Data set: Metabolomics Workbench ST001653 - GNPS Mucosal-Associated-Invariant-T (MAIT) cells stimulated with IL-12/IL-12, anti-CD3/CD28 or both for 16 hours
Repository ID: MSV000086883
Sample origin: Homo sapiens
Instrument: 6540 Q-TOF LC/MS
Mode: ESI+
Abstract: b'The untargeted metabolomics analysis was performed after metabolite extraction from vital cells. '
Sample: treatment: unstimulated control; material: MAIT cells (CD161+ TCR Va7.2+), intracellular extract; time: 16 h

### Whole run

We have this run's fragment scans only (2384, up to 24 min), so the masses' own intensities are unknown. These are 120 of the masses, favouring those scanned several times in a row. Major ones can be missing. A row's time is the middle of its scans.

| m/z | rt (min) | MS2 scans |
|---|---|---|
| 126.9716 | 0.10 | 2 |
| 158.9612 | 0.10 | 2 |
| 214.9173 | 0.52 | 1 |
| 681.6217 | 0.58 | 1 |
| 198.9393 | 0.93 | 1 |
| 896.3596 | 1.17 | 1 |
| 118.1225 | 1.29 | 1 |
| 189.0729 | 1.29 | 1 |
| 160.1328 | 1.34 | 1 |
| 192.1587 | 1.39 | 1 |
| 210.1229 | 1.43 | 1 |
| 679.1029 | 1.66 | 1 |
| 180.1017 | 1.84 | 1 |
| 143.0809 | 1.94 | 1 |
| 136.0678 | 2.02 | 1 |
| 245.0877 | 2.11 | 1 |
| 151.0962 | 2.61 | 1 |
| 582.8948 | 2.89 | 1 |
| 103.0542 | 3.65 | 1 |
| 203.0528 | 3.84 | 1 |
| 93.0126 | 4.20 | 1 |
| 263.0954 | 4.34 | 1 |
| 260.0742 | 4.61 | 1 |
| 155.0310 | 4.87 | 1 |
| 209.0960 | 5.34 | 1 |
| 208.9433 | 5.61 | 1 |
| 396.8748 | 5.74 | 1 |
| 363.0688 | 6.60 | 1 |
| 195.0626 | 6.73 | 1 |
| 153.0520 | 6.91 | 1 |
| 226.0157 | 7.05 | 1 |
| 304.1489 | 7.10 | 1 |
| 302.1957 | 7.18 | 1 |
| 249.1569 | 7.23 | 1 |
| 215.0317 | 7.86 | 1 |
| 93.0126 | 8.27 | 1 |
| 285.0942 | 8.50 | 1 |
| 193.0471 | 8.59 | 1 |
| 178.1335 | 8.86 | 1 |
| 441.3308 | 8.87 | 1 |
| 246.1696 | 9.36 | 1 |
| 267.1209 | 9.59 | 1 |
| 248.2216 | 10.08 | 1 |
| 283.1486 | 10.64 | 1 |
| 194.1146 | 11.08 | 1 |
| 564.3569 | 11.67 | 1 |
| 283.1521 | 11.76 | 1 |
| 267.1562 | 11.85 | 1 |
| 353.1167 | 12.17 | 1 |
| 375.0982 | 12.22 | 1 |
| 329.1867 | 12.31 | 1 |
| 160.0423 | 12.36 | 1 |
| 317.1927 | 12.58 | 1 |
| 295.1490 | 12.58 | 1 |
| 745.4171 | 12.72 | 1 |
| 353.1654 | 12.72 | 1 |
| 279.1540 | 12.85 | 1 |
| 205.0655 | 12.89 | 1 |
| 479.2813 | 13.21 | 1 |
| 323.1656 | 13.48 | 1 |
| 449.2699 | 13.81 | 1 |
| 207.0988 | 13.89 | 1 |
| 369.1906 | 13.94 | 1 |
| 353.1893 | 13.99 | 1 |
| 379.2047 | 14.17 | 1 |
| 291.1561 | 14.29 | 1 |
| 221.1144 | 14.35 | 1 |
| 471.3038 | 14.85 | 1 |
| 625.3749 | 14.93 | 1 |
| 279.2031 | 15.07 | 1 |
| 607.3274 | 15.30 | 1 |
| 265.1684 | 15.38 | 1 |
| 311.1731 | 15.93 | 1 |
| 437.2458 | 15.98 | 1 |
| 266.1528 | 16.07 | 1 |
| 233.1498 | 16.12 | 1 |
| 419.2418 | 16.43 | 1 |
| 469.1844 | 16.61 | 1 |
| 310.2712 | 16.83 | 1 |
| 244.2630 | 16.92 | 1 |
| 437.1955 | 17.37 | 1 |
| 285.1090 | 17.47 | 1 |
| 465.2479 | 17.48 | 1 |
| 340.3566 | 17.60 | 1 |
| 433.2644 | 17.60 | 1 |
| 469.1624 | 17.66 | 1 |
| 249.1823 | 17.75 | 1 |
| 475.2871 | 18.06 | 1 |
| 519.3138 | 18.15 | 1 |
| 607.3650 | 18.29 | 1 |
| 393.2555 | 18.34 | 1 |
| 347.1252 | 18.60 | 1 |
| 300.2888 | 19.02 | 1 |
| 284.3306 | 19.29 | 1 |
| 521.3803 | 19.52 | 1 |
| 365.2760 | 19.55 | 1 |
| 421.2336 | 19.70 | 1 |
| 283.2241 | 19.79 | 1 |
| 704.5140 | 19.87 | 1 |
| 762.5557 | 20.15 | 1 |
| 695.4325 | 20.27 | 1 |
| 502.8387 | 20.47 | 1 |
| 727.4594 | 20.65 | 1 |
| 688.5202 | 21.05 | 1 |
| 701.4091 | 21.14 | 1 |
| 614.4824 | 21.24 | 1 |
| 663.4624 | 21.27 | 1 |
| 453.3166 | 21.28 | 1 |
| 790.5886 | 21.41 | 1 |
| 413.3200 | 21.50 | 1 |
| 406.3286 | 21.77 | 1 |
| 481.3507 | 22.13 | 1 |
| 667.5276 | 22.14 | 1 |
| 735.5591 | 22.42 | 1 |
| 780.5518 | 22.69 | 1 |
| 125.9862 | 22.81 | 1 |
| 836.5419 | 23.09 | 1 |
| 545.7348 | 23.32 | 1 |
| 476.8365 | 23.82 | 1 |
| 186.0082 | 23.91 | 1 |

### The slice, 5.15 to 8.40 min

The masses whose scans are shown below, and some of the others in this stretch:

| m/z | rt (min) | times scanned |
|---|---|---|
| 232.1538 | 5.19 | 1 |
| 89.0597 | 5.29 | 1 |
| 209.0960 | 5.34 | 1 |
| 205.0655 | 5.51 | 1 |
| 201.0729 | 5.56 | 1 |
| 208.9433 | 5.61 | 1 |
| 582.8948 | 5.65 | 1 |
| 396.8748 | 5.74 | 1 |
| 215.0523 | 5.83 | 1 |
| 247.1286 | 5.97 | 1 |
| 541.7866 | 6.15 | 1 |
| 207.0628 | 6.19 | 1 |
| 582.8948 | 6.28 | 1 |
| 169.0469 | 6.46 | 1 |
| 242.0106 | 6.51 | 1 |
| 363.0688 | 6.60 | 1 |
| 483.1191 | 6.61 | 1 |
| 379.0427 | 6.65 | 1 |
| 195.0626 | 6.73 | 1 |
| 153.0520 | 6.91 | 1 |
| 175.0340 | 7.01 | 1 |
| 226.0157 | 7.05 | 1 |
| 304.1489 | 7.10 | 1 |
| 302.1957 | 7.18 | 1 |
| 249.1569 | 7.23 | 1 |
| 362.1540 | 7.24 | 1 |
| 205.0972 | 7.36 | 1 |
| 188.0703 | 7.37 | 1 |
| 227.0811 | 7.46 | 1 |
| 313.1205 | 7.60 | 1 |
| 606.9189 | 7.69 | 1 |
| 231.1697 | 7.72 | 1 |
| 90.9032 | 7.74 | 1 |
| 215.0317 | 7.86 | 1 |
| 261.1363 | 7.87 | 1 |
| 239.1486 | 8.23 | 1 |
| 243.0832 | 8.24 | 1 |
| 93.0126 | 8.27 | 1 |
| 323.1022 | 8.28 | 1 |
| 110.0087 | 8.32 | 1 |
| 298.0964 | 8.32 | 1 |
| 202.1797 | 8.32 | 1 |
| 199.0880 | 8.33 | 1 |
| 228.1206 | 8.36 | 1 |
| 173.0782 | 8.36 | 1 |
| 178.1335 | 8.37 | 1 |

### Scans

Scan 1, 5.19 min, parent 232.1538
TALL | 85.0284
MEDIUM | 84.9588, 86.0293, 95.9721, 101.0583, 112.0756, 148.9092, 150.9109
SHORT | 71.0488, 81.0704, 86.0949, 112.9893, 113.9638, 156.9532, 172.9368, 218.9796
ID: The ion is C11H22NO4+. Estimated probability 1.00.
Assigned peaks:
71.0488 C4H7O+
81.0704 C6H9+
85.0284 C4H5O2+
112.0756 C6H10NO+

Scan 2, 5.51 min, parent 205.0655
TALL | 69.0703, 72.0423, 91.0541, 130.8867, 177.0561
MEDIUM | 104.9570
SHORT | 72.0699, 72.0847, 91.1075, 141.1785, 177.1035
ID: Small ions: 69.0703 C5H9+.

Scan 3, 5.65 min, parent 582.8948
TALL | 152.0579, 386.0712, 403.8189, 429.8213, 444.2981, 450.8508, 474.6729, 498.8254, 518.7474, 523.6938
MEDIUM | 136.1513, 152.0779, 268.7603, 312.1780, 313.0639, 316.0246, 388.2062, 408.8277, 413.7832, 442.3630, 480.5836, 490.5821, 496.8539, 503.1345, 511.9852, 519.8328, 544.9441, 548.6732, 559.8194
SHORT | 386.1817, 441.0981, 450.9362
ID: Reads as inorganic or metal-containing ion. Estimated probability 0.65.

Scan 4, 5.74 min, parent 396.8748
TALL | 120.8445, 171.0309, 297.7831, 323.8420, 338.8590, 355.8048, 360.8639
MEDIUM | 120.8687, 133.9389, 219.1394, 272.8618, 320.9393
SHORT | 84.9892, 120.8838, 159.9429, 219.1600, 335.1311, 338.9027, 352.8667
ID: Reads as inorganic or metal-containing ion. Estimated probability 0.65.

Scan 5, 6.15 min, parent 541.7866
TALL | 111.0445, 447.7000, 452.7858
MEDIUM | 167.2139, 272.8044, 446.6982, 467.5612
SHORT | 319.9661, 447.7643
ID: Reads as inorganic or metal-containing ion. Estimated probability 0.65.

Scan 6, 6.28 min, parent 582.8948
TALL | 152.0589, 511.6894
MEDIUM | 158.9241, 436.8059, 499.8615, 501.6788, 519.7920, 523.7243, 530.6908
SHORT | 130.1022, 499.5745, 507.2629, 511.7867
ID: Reads as inorganic or metal-containing ion. Estimated probability 0.65.

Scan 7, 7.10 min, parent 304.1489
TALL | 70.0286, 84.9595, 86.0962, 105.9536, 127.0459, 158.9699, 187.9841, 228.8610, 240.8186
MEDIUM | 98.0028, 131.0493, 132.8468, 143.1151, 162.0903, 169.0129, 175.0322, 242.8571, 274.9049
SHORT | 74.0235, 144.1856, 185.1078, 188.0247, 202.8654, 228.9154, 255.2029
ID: Small ions: 86.0962 C5H12N+, 74.0235 C2H4NO2+, 70.0286 C3H4NO+. Possible markers: 86.0962 (leucine or isoleucine immonium).

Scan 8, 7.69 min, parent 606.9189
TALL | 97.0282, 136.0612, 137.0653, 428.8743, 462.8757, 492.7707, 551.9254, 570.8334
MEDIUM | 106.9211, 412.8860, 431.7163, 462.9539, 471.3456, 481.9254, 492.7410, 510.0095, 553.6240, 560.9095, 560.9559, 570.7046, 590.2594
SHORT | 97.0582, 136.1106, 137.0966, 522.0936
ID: Reads as inorganic or metal-containing ion. Estimated probability 0.65.

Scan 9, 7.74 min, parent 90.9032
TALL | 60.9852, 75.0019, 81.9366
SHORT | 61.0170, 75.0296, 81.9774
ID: Reads as inorganic or metal-containing ion. Estimated probability 0.65.

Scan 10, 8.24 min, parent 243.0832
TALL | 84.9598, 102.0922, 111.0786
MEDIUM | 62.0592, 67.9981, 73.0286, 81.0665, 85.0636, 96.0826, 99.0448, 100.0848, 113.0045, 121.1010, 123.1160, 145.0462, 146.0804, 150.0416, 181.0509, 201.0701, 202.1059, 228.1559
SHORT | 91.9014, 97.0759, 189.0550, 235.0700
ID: Small ions: 99.0448 C5H7O2+, 97.0759 C5H9N2+, 73.0286 C3H5O2+, 62.0592 C2H8NO+.

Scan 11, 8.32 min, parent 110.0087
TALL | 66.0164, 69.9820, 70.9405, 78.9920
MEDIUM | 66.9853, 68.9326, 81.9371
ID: Reads as inorganic or metal-containing ion. This scan alone may not settle the call. Estimated probability 0.78.

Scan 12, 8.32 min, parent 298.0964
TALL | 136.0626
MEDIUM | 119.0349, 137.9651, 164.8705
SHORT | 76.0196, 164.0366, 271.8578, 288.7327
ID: Ion C11H16N5O3S+, likely [M+H]+ of C11H15N5O3S; structure open. Estimated probability 0.95.
Assigned peaks:
119.0349 C5H3N4+
164.0366 C5H10NO3S+

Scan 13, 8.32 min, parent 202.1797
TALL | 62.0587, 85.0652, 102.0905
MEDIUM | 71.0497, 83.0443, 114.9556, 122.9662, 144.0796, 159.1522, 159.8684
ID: Likely 4-Hydroxy-1-(2-hydroxyethyl)-2,2,6,6-tetramethylpiperidine, CC1(C)CC(O)CC(C)(C)N1CCO (C11H23NO2, [M+H]+). Estimated probability 0.83.
Possible structures for C11H23NO2 [M+H]+ (probability):
4-Hydroxy-1-(2-hydroxyethyl)-2,2,6,6-tetramethylpiperidine, CC1(C)CC(O)CC(C)(C)N1CCO (83%)
other (17%)
Assigned peaks:
71.0497 C4H7O+
85.0652 C5H9O+
102.0905 C5H12NO+

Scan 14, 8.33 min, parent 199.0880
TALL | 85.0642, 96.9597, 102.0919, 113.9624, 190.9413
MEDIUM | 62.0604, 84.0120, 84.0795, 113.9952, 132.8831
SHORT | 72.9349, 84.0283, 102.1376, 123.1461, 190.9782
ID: Small ions: 62.0604 C2H8NO+.

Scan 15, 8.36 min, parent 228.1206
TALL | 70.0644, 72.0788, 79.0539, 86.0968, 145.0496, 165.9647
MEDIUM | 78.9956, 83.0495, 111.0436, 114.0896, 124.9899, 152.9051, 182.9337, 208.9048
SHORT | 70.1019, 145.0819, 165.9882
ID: Small ions: 86.0968 C5H12N+, 70.0644 C4H8N+. Possible markers: 86.0968 (leucine or isoleucine immonium), 70.0644 (proline immonium).

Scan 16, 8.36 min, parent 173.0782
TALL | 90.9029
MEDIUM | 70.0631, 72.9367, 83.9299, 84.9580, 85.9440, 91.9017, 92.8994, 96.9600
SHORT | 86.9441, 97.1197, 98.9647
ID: Reads as inorganic or metal-containing ion. This scan alone may not settle the call. Estimated probability 0.78.

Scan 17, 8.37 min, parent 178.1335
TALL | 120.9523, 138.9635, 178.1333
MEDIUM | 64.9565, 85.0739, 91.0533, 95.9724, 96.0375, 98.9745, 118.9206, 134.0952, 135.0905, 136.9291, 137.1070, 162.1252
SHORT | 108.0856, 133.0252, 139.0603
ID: Ion formula probably C10H16N3+. The call may need more than this one scan. Some main peaks are unassigned, so the spectrum may be mixed.

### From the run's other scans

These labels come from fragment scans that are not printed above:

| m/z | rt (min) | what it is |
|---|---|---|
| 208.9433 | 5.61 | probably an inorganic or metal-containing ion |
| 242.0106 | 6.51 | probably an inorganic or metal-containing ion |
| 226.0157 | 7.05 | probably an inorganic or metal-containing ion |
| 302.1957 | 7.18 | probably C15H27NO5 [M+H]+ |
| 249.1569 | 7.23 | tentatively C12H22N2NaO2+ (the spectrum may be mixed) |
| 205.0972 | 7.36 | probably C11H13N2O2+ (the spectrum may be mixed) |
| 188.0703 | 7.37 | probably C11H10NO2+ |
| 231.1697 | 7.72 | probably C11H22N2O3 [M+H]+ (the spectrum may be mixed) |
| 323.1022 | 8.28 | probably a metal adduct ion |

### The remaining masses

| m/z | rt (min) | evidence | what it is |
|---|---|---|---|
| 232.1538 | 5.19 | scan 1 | C11H22NO4+ |
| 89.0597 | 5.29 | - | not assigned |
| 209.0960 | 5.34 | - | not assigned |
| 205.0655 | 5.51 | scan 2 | not assigned |
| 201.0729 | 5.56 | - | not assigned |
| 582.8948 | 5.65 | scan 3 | probably an inorganic or metal-containing ion |
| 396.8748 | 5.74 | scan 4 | probably an inorganic or metal-containing ion |
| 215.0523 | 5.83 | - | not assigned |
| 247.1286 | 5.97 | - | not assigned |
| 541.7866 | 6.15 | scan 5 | probably an inorganic or metal-containing ion |
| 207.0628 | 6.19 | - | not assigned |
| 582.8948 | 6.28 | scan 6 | probably an inorganic or metal-containing ion |
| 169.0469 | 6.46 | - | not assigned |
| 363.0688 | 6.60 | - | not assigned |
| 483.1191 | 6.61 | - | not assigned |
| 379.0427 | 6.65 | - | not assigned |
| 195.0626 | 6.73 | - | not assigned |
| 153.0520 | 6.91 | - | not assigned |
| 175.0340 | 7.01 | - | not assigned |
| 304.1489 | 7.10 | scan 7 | not assigned |
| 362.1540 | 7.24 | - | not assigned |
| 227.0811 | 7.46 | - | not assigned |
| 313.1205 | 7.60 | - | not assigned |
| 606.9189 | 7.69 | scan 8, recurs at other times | probably an inorganic or metal-containing ion (perhaps background, or a peak's tail) |
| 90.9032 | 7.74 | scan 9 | probably an inorganic or metal-containing ion |
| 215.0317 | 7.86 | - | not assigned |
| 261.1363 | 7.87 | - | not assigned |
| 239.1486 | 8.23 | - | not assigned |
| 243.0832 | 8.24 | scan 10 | not assigned |
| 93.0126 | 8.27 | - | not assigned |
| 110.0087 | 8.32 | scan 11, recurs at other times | probably an inorganic or metal-containing ion (perhaps background, or a peak's tail) |
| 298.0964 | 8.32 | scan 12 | probably C11H15N5O3S [M+H]+ |
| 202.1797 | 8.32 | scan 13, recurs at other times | likely 4-Hydroxy-1-(2-hydroxyethyl)-2,2,6,6-tetramethylpiperidine, C11H23NO2 [M+H]+, usually a lab contaminant (perhaps background, or a peak's tail) |
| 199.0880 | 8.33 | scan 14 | not assigned |
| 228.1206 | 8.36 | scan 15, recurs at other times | not assigned (perhaps background, or a peak's tail) |
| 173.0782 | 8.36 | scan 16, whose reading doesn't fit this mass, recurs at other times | not assigned (perhaps background, or a peak's tail) |
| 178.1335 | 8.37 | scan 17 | tentatively C10H16N3+ (the spectrum may be mixed) |